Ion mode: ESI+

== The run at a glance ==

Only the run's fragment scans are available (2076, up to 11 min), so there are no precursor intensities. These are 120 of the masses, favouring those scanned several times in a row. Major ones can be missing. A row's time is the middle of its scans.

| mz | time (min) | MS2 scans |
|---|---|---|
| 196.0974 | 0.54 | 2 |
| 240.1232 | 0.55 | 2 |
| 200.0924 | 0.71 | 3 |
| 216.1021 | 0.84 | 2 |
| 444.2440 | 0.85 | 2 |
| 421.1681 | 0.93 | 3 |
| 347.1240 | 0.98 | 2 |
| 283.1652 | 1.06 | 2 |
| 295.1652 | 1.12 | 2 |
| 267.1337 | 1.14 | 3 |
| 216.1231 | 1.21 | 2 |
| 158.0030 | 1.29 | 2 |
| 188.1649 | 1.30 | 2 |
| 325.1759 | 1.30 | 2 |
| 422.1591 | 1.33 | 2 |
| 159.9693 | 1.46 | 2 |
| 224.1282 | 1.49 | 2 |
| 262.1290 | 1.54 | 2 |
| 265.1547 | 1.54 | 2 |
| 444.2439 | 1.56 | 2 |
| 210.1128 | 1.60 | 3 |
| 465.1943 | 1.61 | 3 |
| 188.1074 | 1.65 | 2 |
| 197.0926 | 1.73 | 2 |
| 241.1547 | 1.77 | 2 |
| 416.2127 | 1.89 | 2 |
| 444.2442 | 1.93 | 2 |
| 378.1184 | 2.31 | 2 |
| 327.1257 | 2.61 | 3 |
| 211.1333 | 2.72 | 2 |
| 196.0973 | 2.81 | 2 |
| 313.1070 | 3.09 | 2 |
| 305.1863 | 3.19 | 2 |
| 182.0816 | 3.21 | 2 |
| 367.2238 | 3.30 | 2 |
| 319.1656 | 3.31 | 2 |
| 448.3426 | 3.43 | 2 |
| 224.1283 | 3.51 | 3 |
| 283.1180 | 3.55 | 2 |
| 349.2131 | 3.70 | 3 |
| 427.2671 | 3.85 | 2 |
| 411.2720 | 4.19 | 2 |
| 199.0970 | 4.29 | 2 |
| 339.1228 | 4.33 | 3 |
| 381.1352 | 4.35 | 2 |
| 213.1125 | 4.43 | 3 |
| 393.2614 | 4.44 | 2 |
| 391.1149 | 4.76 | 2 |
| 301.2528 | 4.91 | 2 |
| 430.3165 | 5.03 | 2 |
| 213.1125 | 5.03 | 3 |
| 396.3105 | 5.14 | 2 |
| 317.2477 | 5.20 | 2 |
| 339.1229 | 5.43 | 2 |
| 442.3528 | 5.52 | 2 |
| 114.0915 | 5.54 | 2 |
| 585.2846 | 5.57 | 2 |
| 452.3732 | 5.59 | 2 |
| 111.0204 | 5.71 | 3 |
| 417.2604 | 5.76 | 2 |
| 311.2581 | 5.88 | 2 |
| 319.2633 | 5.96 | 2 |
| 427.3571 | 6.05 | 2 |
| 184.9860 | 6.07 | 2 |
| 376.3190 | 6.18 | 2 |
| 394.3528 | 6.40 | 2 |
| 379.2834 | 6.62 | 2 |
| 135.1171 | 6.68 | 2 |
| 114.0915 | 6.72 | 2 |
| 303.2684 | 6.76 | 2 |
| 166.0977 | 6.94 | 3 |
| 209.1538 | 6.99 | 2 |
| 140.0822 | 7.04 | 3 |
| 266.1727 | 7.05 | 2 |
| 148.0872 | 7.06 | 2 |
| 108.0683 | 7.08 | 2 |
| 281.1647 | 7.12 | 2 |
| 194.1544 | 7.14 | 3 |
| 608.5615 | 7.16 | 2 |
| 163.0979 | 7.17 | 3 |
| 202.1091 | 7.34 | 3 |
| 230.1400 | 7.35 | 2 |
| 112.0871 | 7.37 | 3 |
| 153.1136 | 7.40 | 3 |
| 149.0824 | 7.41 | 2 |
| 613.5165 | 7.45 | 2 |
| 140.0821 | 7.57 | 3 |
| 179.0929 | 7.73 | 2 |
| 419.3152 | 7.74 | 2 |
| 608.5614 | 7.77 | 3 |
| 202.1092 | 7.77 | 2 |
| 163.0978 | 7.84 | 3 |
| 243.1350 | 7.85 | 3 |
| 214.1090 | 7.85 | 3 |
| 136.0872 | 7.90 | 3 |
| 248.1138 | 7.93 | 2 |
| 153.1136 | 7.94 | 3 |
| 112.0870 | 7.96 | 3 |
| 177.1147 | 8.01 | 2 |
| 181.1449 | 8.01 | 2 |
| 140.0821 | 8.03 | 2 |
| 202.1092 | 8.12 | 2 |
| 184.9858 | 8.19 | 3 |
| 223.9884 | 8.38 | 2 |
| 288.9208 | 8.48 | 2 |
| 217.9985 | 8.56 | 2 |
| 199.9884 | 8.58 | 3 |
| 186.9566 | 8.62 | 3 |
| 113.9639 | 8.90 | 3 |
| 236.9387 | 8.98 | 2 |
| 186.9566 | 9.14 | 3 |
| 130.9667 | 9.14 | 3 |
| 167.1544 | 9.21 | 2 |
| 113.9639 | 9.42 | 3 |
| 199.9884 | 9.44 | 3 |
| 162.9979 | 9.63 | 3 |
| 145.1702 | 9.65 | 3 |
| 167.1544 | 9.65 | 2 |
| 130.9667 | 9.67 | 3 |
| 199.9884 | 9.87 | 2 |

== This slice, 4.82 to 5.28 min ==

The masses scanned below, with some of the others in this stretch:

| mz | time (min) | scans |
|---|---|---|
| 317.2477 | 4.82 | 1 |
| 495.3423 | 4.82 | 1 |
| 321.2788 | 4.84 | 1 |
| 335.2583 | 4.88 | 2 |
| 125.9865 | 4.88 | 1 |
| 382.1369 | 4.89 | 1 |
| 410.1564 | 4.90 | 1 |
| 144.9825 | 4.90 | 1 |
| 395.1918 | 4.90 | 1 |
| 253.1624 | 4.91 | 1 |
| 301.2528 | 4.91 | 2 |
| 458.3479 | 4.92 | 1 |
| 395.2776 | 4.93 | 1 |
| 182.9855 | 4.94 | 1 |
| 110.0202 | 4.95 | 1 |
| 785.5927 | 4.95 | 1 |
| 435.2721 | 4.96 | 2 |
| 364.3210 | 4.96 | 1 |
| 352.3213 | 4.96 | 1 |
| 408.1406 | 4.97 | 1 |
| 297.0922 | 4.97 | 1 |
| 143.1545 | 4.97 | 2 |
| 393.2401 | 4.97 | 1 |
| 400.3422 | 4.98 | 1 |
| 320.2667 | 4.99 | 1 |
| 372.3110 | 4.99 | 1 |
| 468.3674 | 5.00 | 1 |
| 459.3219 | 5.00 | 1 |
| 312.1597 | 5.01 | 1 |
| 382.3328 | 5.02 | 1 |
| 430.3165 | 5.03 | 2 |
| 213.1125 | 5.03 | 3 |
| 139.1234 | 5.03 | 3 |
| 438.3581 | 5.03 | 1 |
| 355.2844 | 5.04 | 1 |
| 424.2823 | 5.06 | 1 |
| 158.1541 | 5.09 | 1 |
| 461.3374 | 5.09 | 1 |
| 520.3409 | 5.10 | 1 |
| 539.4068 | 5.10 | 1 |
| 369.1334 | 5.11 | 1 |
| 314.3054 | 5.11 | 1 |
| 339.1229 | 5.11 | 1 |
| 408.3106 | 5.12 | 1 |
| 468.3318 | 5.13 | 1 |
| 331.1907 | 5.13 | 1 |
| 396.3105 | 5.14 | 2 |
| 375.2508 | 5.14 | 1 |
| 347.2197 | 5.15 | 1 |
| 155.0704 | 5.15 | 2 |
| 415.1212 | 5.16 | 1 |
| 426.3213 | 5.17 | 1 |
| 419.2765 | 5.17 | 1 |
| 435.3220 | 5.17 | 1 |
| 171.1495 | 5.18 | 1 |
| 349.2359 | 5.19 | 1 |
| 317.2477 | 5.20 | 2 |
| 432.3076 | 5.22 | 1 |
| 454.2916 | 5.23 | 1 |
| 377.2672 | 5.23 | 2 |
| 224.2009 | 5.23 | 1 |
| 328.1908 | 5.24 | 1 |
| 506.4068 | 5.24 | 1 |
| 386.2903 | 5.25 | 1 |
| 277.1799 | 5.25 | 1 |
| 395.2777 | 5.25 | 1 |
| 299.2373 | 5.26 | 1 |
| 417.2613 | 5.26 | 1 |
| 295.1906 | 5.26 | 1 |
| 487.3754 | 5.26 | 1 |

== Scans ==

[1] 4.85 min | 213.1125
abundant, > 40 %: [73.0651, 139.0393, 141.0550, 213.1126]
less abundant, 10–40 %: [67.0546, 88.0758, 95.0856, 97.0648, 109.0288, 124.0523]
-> Likely formula C11H16O4 ([M+H]+, ion C11H17O4+). Confidence 0.72.
Peak assignments: m/z 213.1126 C11H17O4+ (precursor); m/z 141.0550 C7H9O3+ loss of C4H8O; m/z 139.0393 C7H7O3+ loss of C4H10O; m/z 124.0523 C7H8O2+•; m/z 109.0288 C6H5O2+; m/z 97.0648 C6H9O+; m/z 95.0856 C7H11+; m/z 73.0651 C4H9O+; m/z 67.0546 C5H7+

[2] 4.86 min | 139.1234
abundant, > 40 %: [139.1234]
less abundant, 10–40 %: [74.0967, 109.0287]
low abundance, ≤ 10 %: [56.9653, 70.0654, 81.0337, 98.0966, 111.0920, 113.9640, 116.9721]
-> Ion formula probably C8H15N2+. This scan alone may not settle the call.

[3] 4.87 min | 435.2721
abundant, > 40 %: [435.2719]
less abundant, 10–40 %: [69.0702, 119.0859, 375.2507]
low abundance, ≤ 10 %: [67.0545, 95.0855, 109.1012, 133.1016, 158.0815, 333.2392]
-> Ion formula probably C23H40NaO6+. This scan alone may not settle the call. Confidence 0.87.
Peak assignments: m/z 435.2719 C23H40NaO6+ (precursor); m/z 375.2507 C21H36NaO4+ loss of C2H4O2; m/z 133.1016 C10H13+; m/z 119.0859 C9H11+; m/z 109.1012 C8H13+; m/z 95.0855 C7H11+; m/z 69.0702 C5H9+; m/z 67.0545 C5H7+
Possible structures for C23H40O6 [M+Na]+ (probability): COC1CCC(C)(OC(C)=O)C2OC(CC1(C)O)C1C2C(C(C)C)CCC1(C)O 0.12; none of these 0.88

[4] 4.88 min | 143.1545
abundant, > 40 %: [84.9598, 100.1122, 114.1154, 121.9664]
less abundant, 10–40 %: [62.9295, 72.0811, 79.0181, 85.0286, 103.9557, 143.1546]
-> Likely formula C8H18N2 ([M+H]+, ion C8H19N2+). Some main peaks are unassigned, so the spectrum may be mixed.

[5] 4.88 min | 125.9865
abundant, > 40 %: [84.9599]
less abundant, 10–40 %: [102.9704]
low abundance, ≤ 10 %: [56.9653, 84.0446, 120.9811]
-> Reads as calcium adduct ion (CaC3H4NO2+). Confidence 0.65.

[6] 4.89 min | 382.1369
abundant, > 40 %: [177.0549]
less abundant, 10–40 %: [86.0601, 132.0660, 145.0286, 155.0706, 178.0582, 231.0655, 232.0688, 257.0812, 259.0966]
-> Likely formula C22H20O6 ([M+H]+, ion C22H21O6+). What was isolated is the M+1 isotope of that ion. Confidence 0.78.

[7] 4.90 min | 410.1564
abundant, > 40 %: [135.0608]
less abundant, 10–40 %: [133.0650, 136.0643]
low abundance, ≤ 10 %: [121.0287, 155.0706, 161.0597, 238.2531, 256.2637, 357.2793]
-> Formula C24H21F2NO3, ion [M+H]+. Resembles Ezetimibe (O=C1C(CCC(O)c2ccc(F)cc2)C(c2ccc(O)cc2)N1c1ccc(F)cc1) but not peak for peak; possibly an isomer. Compound class: Organoheterocyclic compounds / Lactams.
Peak assignments: m/z 161.0597 C10H9O2+; m/z 135.0608 C9H8F+; m/z 133.0650 C9H9O+; m/z 121.0287 C7H5O2+

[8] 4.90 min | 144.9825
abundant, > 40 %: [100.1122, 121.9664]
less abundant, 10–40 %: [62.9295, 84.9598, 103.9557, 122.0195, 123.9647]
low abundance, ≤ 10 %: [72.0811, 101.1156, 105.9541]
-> Reads as inorganic or metal-containing ion. Confidence 0.80.

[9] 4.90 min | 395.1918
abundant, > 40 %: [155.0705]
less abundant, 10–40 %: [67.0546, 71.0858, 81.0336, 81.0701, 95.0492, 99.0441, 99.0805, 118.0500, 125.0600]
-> Likely formula C17H30O10 ([M+H]+, ion C17H31O10+). This scan alone may not settle the call. Confidence 0.71.
Peak assignments: m/z 155.0705 C8H11O3+; m/z 125.0600 C7H9O2+; m/z 99.0805 C6H11O+; m/z 99.0441 C5H7O2+; m/z 95.0492 C6H7O+; m/z 81.0701 C6H9+; m/z 81.0336 C5H5O+; m/z 71.0858 C5H11+; m/z 67.0546 C5H7+

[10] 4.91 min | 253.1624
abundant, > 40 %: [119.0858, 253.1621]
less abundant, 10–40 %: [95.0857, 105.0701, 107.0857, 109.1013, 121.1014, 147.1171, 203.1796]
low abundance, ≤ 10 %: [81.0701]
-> Ion formula probably C15H25OS+. Confidence 0.58.
Peak assignments: m/z 253.1621 C15H25OS+ (precursor); m/z 203.1796 C15H23+ loss of H2OS; m/z 147.1171 C11H15+; m/z 121.1014 C9H13+; m/z 119.0858 C9H11+; m/z 109.1013 C8H13+; m/z 107.0857 C8H11+; m/z 105.0701 C8H9+; m/z 95.0857 C7H11+; m/z 81.0701 C6H9+

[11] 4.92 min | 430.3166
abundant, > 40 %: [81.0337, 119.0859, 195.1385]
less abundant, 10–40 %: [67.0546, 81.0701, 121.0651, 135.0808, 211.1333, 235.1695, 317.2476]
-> Ion formula probably C23H44NO6+. Confidence 0.63.
Peak assignments: m/z 317.2476 C21H33O2+; m/z 235.1695 C15H23O2+; m/z 211.1333 C12H19O3+; m/z 195.1385 C12H19O2+; m/z 135.0808 C9H11O+; m/z 121.0651 C8H9O+; m/z 119.0859 C9H11+; m/z 81.0701 C6H9+; m/z 81.0337 C5H5O+; m/z 67.0546 C5H7+

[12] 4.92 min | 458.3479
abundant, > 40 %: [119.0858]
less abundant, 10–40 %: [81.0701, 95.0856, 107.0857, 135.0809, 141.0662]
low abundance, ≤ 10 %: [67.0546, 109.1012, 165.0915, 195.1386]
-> Ion formula probably C25H48NO6+. The call may need more than this one scan. Confidence 0.76.
Peak assignments: m/z 195.1386 C12H19O2+; m/z 165.0915 C10H13O2+; m/z 135.0809 C9H11O+; m/z 119.0858 C9H11+; m/z 109.1012 C8H13+; m/z 107.0857 C8H11+; m/z 95.0856 C7H11+; m/z 81.0701 C6H9+; m/z 67.0546 C5H7+
Possible structures for C25H44O6 [M+NH4]+ (probability): CCCCCCC(C)(C)c1ccc(OCCOCCOCCOCCOCCO)cc1 0.13; CCCCCCCCCc1ccc(OCCOCCOCCOCCOCCO)cc1 0.11; none of these 0.76

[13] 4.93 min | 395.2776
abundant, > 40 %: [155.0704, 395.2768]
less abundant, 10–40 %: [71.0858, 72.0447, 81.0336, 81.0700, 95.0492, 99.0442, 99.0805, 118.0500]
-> Small ions: 155.0704 C8H11O3+, 118.0500 C4H8NO3+, 99.0805 C6H11O+, 99.0442 C5H7O2+, 95.0492 C6H7O+, 81.0700 C6H9+, 81.0336 C5H5O+, 72.0447 C3H6NO+, 71.0858 C5H11+. No confident formula. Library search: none.

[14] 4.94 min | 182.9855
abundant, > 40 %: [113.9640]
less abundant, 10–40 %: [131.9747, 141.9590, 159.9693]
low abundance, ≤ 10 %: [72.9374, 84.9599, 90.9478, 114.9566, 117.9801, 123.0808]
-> Reads as inorganic or metal-containing ion. Confidence 0.80.

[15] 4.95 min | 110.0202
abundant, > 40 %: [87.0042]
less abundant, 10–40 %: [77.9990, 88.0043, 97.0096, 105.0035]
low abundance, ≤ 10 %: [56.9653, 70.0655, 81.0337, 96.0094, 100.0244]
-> Reads as inorganic or metal-containing ion. Confidence 0.91.

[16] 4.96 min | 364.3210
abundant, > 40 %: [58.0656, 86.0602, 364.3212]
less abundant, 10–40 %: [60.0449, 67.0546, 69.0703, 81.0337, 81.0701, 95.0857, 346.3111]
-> Composition C23H42NO2+; not identified further. Confidence 0.99.
Peak assignments: m/z 364.3212 C23H42NO2+ (precursor); m/z 346.3111 C23H40NO+ loss of H2O; m/z 95.0857 C7H11+; m/z 86.0602 C4H8NO+; m/z 81.0701 C6H9+; m/z 81.0337 C5H5O+; m/z 69.0703 C5H9+; m/z 67.0546 C5H7+; m/z 60.0449 C2H6NO+; m/z 58.0656 C3H8N+

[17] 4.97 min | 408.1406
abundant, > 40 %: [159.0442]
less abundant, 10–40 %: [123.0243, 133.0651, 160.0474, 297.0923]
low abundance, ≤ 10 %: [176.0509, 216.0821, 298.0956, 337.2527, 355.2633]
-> Composition C24H20F2NO3+; not identified further. Confidence 0.90. Class: Organooxygen compounds.
Peak assignments: m/z 159.0442 C10H7O2+; m/z 133.0651 C9H9O+; m/z 123.0243 C7H4FO+

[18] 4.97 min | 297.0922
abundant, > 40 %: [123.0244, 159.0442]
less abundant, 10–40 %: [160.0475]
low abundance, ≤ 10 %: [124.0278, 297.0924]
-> Candidate ion formulas, none certain: C16H18NaO2S+, score 0.11. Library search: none.

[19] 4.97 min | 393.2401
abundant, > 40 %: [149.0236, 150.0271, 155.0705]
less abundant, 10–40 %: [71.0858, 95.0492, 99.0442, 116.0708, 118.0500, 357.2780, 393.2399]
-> Ion formula probably C21H38KO4+. Another ion of the same compound would help confirm this.

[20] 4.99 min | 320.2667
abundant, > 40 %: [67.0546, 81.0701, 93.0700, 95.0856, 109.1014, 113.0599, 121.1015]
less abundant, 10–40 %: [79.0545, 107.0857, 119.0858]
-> Composition C21H35O2+; not identified further. What was isolated is the M+1 isotope of that ion. Confidence 0.96.

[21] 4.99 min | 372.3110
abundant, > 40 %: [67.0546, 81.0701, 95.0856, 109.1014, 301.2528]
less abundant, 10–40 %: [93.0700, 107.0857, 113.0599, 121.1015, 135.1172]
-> Likely formula C21H38O4 ([M+NH4]+, ion C21H42NO4+). Confidence 0.89.
Peak assignments: m/z 301.2528 C21H33O+; m/z 135.1172 C10H15+; m/z 121.1015 C9H13+; m/z 113.0599 C6H9O2+; m/z 109.1014 C8H13+; m/z 107.0857 C8H11+; m/z 95.0856 C7H11+; m/z 93.0700 C7H9+; m/z 81.0701 C6H9+; m/z 67.0546 C5H7+

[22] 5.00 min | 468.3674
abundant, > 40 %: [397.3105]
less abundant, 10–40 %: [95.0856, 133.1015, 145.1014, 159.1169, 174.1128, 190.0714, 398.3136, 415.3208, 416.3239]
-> Likely trihydroxycholestanoic acid, CC(CCCC(C)C1CCC2C3C(O)CC4CC(O)CCC4(C)C3CC(O)C12C)C(=O)O (C27H46O5, [M+NH4]+). Confidence 0.74. Class: Steroids and steroid derivatives.
Peak assignments: m/z 415.3208 C27H43O3+ loss of 2 H2O + NH3; m/z 397.3105 C27H41O2+; m/z 190.0714 C7H12NO5+; m/z 174.1128 C8H16NO3+; m/z 159.1169 C12H15+; m/z 145.1014 C11H13+; m/z 133.1015 C10H13+; m/z 95.0856 C7H11+
Possible structures for C27H46O5 [M+NH4]+ (probability): trihydroxycholestanoic acid, CC(CCCC(C)C1CCC2C3C(O)CC4CC(O)CCC4(C)C3CC(O)C12C)C(=O)O 0.74; CC(CCCC(C)C1CC(O)C2C3C(O)CC4CC(O)CCC4(C)C3CCC12C)C(=O)O 0.03; none of these 0.23

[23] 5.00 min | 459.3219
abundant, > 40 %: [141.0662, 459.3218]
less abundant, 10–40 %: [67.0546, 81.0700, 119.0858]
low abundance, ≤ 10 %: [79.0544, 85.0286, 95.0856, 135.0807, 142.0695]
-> Candidate ion formulas, none certain: C27H43N2O4+, score 0.82. If right, neutral C27H42N2O4, [M+H]+. Assuming C27H43N2O4+: peaks explained: 141.0662 C6H9N2O2+, 135.0807 C9H11O+, 119.0858 C9H11+, 95.0856 C7H11+, 85.0286 C4H5O2+, 81.0700 C6H9+, 79.0544 C6H7+, 67.0546 C5H7+. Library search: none.

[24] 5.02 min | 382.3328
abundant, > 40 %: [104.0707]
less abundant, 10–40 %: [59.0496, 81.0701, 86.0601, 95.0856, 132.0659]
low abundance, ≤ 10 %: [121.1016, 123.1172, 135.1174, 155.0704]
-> Composition C23H44NO3+; not identified further. Confidence 0.90.
Peak assignments: m/z 155.0704 C8H11O3+; m/z 135.1174 C10H15+; m/z 132.0659 C5H10NO3+; m/z 123.1172 C9H15+; m/z 121.1016 C9H13+; m/z 104.0707 C4H10NO2+; m/z 95.0856 C7H11+; m/z 86.0601 C4H8NO+; m/z 81.0701 C6H9+; m/z 59.0496 C3H7O+

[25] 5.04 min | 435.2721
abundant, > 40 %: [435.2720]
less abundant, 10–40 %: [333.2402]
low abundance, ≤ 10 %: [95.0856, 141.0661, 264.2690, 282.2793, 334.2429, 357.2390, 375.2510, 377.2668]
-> Ion formula probably C23H40NaO6+.

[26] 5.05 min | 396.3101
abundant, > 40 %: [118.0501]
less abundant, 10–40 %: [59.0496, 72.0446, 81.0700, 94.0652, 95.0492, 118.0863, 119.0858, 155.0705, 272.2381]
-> Ion formula probably C23H42NO4+. Confidence 0.57.
Peak assignments: m/z 155.0705 C8H11O3+; m/z 119.0858 C9H11+; m/z 118.0863 C5H12NO2+; m/z 118.0501 C4H8NO3+; m/z 95.0492 C6H7O+; m/z 94.0652 C6H8N+; m/z 81.0700 C6H9+; m/z 72.0446 C3H6NO+; m/z 59.0496 C3H7O+

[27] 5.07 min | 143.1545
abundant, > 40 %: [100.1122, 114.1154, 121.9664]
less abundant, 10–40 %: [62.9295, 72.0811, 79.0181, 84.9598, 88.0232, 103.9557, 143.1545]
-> Likely formula C8H18N2 ([M+H]+, ion C8H19N2+). Some main peaks are unassigned, so the spectrum may be mixed.

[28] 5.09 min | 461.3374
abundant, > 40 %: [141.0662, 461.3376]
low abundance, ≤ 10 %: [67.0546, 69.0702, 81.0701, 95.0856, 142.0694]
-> Ion formula probably C27H45N2O4+. Confidence 0.51.
Peak assignments: m/z 461.3376 C27H45N2O4+ (precursor); m/z 141.0662 C6H9N2O2+; m/z 95.0856 C7H11+; m/z 81.0701 C6H9+; m/z 67.0546 C5H7+

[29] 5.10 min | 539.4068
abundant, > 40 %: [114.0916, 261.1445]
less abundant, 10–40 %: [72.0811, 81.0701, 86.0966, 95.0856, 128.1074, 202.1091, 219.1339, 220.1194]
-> Ion formula probably C30H55N2O6+. This scan alone may not settle the call. Confidence 0.52.
Peak assignments: m/z 261.1445 C11H21N2O5+; m/z 219.1339 C9H19N2O4+; m/z 128.1074 C7H14NO+; m/z 114.0916 C6H12NO+; m/z 95.0856 C7H11+; m/z 86.0966 C5H12N+; m/z 81.0701 C6H9+; m/z 72.0811 C4H10N+

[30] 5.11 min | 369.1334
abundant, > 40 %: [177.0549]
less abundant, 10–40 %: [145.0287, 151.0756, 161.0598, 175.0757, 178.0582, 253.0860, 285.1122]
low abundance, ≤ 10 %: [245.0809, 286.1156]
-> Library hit: curcumin; C21H20O6; [M+H]+; COc1cc(C=CC(=O)CC(=O)C=Cc2ccc(O)c(OC)c2)ccc1O. The spectrum does not separate it from COc1cc(C=CC(=O)C=C(O)C=Cc2ccc(O)c(OC)c2)ccc1O. Class: Diarylheptanoids.
Peak assignments: m/z 285.1122 C17H17O4+ loss of C4H4O2; m/z 253.0860 C16H13O3+; m/z 245.0809 C14H13O4+; m/z 177.0549 C10H9O3+; m/z 175.0757 C11H11O2+; m/z 161.0598 C10H9O2+; m/z 151.0756 C9H11O2+; m/z 145.0287 C9H5O2+

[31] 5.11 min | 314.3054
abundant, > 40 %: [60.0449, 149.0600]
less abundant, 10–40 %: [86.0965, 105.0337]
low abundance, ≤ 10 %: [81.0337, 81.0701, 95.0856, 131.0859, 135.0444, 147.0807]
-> Composition C19H40NO2+; not identified further. Confidence 0.98.
Peak assignments: m/z 95.0856 C7H11+; m/z 86.0965 C5H12N+; m/z 81.0701 C6H9+; m/z 81.0337 C5H5O+; m/z 60.0449 C2H6NO+

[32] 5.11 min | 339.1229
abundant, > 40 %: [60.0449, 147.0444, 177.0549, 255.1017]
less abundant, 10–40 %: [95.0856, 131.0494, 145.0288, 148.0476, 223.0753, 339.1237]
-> Demethoxycurcumin, COc1cc(C=CC(=O)CC(=O)C=Cc2ccc(O)cc2)ccc1O; C20H18O5, [M+H]+. No standard was run. Confidence 0.95.
Peak assignments: m/z 339.1237 C20H19O5+ (precursor); m/z 255.1017 C16H15O3+ loss of C4H4O2; m/z 223.0753 C15H11O2+; m/z 177.0549 C10H9O3+ feruloyl acylium; m/z 147.0444 C9H7O2+ coumaroyl acylium; m/z 145.0288 C9H5O2+; m/z 131.0494 C9H7O+; m/z 95.0856 C7H11+
Possible structures for C20H18O5 [M+H]+ (probability): Demethoxycurcumin, COc1cc(C=CC(=O)CC(=O)C=Cc2ccc(O)cc2)ccc1O 0.95; none of these 0.05

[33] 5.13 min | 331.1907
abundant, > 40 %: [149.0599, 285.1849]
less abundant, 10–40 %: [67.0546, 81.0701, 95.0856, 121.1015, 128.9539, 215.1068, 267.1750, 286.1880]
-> Likely formula C20H26O4 ([M+H]+, ion C20H27O4+). Confidence 0.84.
Peak assignments: m/z 285.1849 C19H25O2+ loss of CH2O2; m/z 267.1750 C19H23O+ loss of CH2O2 + H2O; m/z 215.1068 C14H15O2+; m/z 149.0599 C9H9O2+; m/z 121.1015 C9H13+; m/z 95.0856 C7H11+; m/z 81.0701 C6H9+; m/z 67.0546 C5H7+

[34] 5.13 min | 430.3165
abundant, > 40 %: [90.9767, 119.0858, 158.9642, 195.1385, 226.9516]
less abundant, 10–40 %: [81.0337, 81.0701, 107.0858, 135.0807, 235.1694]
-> [M+H]+ of C23H43NO6; a weak lead is 2-(12-hydroxyoctadecanoylamino)pentanedioic acid, CCCCCCC(O)CCCCCCCCCCC(=O)NC(CCC(=O)O)C(=O)O or something close to it. Confidence 0.52. Class: Carboxylic acids and derivatives. This scan alone may not settle the call.
Peak assignments: m/z 235.1694 C15H23O2+; m/z 195.1385 C12H19O2+; m/z 135.0807 C9H11O+; m/z 119.0858 C9H11+; m/z 107.0858 C8H11+; m/z 81.0701 C6H9+; m/z 81.0337 C5H5O+
Possible structures for C23H43NO6 [M+H]+ (probability): 2-(12-hydroxyoctadecanoylamino)pentanedioic acid, CCCCCCC(O)CCCCCCCCCCC(=O)NC(CCC(=O)O)C(=O)O 0.30; 3-hydroxyoctadecanoyl glutamic acid, CCCCCCCCCCCCCCCC(O)CC(=O)NC(CCC(=O)O)C(=O)O (in silico) 0.06; none of these 0.64

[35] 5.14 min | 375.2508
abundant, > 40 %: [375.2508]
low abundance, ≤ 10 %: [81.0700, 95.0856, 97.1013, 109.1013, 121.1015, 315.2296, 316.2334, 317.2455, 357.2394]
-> Likely formula C21H36O4 ([M+Na]+, ion C21H36NaO4+). Confidence 0.96.
Peak assignments: m/z 375.2508 C21H36NaO4+ (precursor); m/z 317.2455 C19H34NaO2+ loss of C2H2O2; m/z 315.2296 C19H32NaO2+ loss of C2H4O2; m/z 121.1015 C9H13+; m/z 109.1013 C8H13+; m/z 97.1013 C7H13+; m/z 95.0856 C7H11+; m/z 81.0700 C6H9+

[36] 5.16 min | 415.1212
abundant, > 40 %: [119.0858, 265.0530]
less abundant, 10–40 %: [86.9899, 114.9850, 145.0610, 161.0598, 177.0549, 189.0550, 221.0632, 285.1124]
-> Small ions: 145.0610 C5H9N2O3+, 119.0858 C9H11+. No confident formula. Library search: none.

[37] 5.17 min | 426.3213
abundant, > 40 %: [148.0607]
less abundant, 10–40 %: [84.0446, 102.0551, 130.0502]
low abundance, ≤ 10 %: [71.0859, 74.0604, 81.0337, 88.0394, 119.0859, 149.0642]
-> Likely formula C24H43NO5 ([M+H]+, ion C24H44NO5+). Confidence 0.97. Class: Carboxylic acids and derivatives.
Peak assignments: m/z 148.0607 C5H10NO4+; m/z 130.0502 C5H8NO3+; m/z 119.0859 C9H11+; m/z 102.0551 C4H8NO2+; m/z 88.0394 C3H6NO2+; m/z 84.0446 C4H6NO+; m/z 74.0604 C3H8NO+

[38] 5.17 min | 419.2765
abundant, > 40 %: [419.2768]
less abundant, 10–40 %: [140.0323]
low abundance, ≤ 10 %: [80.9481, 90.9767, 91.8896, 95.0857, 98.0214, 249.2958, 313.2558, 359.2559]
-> Ion formula probably C23H40NaO5+. Another ion of the same compound would help confirm this.

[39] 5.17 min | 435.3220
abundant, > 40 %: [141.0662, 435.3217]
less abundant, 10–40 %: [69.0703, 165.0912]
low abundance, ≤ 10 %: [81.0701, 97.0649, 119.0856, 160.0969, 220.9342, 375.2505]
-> Ion formula probably C25H43N2O4+. Confidence 0.53.
Peak assignments: m/z 435.3217 C25H43N2O4+ (precursor); m/z 165.0912 C10H13O2+; m/z 160.0969 C7H14NO3+; m/z 141.0662 C6H9N2O2+; m/z 119.0856 C9H11+; m/z 97.0649 C6H9O+; m/z 81.0701 C6H9+; m/z 69.0703 C5H9+

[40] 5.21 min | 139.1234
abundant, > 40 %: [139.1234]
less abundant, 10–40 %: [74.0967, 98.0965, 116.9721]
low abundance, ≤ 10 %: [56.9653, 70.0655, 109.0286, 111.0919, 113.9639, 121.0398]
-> Ion formula probably C8H15N2+. The call may need more than this one scan. Confidence 0.73.
Peak assignments: m/z 139.1234 C8H15N2+ (precursor); m/z 111.0919 C6H11N2+ loss of C2H4; m/z 98.0965 C6H12N+ loss of C2H3N; m/z 74.0967 C4H12N+ loss of C4H3N; m/z 70.0655 C4H8N+ loss of C4H7N

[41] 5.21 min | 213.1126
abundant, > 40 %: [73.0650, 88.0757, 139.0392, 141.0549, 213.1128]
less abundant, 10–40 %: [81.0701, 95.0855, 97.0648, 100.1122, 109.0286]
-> Likely formula C11H16O4 ([M+H]+, ion C11H17O4+). Confidence 0.71.
Peak assignments: m/z 213.1128 C11H17O4+ (precursor); m/z 141.0549 C7H9O3+ loss of C4H8O; m/z 139.0392 C7H7O3+ loss of C4H10O; m/z 109.0286 C6H5O2+; m/z 97.0648 C6H9O+; m/z 95.0855 C7H11+; m/z 81.0701 C6H9+; m/z 73.0650 C4H9O+

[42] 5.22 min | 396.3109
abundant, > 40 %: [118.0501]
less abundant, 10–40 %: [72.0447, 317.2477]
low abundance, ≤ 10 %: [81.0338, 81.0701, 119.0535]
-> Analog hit: FA 19:1 amide of aspartic acid | [M+H]+ | delta -15.9949 | -O. (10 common, 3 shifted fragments) So [M+H]+ of C23H41NO4. The scaffold is a hypothesis.
Peak assignments: m/z 118.0501 C4H8NO3+; m/z 81.0701 C6H9+; m/z 72.0447 C3H6NO+

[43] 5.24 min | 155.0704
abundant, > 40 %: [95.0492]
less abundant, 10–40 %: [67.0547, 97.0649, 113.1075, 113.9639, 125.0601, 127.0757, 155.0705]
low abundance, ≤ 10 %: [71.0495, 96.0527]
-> Composition C8H11O3+; not identified further. Confidence 1.00.
Peak assignments: m/z 155.0705 C8H11O3+ (precursor); m/z 127.0757 C7H11O2+ loss of CO; m/z 125.0601 C7H9O2+ loss of CH2O; m/z 97.0649 C6H9O+ loss of C2H2O2; m/z 95.0492 C6H7O+ loss of C2H4O2; m/z 71.0495 C4H7O+ loss of C4H4O2; m/z 67.0547 C5H7+ loss of C3H4O3

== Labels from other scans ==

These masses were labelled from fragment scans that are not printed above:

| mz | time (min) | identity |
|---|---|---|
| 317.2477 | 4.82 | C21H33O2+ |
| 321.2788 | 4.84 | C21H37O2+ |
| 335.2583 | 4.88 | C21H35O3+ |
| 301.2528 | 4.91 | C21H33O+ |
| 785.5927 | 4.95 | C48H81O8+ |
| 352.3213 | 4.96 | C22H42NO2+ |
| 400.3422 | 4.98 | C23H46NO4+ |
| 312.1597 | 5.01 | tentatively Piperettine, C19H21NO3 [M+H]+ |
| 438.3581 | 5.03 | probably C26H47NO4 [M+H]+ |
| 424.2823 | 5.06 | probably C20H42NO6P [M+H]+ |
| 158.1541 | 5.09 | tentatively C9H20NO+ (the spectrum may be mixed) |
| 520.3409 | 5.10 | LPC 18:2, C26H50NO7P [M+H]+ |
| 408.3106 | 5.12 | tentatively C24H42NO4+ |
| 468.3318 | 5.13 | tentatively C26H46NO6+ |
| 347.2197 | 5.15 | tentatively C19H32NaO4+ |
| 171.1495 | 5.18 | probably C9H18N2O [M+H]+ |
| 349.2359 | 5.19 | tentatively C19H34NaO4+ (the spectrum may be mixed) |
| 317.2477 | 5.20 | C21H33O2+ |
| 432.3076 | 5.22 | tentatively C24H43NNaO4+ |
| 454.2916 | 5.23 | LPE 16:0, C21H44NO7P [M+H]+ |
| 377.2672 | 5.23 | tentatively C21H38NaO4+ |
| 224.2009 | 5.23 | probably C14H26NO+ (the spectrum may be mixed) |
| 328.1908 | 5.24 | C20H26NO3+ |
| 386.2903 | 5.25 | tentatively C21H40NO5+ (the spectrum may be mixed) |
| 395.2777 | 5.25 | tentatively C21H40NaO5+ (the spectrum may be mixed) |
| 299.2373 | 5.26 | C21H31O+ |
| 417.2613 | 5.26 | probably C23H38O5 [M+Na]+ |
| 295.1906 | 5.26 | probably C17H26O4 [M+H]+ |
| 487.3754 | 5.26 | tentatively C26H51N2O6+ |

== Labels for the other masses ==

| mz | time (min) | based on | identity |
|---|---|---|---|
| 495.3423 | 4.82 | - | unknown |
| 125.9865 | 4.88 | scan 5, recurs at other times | probably a calcium adduct ion (perhaps background, or a peak's tail) |
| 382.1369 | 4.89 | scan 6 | perhaps an isotope peak of C22H21O6+ |
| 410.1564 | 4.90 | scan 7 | tentatively Ezetimibe or an isomer, C24H21F2NO3 [M+H]+ |
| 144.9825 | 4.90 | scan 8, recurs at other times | probably an inorganic or metal-containing ion (perhaps background, or a peak's tail) |
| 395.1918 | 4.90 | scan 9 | probably C17H30O10 [M+H]+ |
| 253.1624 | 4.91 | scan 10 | tentatively C15H25OS+ |
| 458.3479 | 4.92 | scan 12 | tentatively C25H48NO6+ |
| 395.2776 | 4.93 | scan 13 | unknown |
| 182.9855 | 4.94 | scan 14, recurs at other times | probably an inorganic or metal-containing ion (perhaps background, or a peak's tail) |
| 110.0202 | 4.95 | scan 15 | probably an inorganic or metal-containing ion |
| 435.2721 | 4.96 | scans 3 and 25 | tentatively C23H40NaO6+ |
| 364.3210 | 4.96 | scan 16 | C23H42NO2+ |
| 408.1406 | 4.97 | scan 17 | C24H20F2NO3+ |
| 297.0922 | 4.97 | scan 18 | unknown |
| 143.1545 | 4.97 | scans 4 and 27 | probably C8H18N2 [M+H]+ (the spectrum may be mixed) |
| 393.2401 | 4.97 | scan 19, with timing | probably [M+K]+ of the molecule that gives 372.3110 (C21H38O4) |
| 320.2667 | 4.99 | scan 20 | perhaps an isotope peak of C21H35O2+ |
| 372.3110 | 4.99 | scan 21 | probably C21H38O4 [M+NH4]+ |
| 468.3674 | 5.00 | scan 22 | likely trihydroxycholestanoic acid, C27H46O5 [M+NH4]+ |
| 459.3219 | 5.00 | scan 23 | unknown |
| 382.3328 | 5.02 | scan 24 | C23H44NO3+ |
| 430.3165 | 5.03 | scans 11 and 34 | tentatively 2-(12-hydroxyoctadecanoylamino)pentanedioic acid or an isomer, C23H43NO6 [M+H]+ |
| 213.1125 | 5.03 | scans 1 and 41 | probably C11H16O4 [M+H]+ |
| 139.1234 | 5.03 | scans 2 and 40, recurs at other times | tentatively C8H15N2+ (perhaps background, or a peak's tail) |
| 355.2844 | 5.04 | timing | probably [M+H]+ of the molecule that gives 372.3110 (C21H38O4) |
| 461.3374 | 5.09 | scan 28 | tentatively C27H45N2O4+ |
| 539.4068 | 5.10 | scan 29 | tentatively C30H55N2O6+ |
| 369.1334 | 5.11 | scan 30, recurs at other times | putatively curcumin or an isomer, C21H20O6 [M+H]+ (perhaps background, or a peak's tail) |
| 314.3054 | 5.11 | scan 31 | C19H40NO2+ |
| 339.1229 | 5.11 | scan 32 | Demethoxycurcumin, C20H18O5 [M+H]+ |
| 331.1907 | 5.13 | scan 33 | probably C20H26O4 [M+H]+ |
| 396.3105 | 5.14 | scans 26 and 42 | probably C23H41NO4 [M+H]+ |
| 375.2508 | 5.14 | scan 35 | probably C21H36O4 [M+Na]+ |
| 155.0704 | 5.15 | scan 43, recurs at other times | C8H11O3+ (perhaps background, or a peak's tail) |
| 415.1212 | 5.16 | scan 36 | unknown |
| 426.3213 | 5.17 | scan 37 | probably C24H43NO5 [M+H]+ |
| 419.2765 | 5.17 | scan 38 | tentatively C23H40NaO5+ |
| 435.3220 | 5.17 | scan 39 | tentatively C25H43N2O4+ |
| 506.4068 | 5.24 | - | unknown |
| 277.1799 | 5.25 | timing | probably [M+H-H2O]+ of the molecule that gives 295.1906 (C17H26O4) |

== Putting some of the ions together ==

- At 4.99 min, 3 masses probably come from one molecule, C21H38O4: 372.3110 [M+NH4]+, 355.2844 [M+H]+ and 393.2401 [M+K]+.
- At 5.26 min, 2 masses probably come from one molecule, C17H26O4: 295.1906 [M+H]+ and 277.1799 [M+H-H2O]+.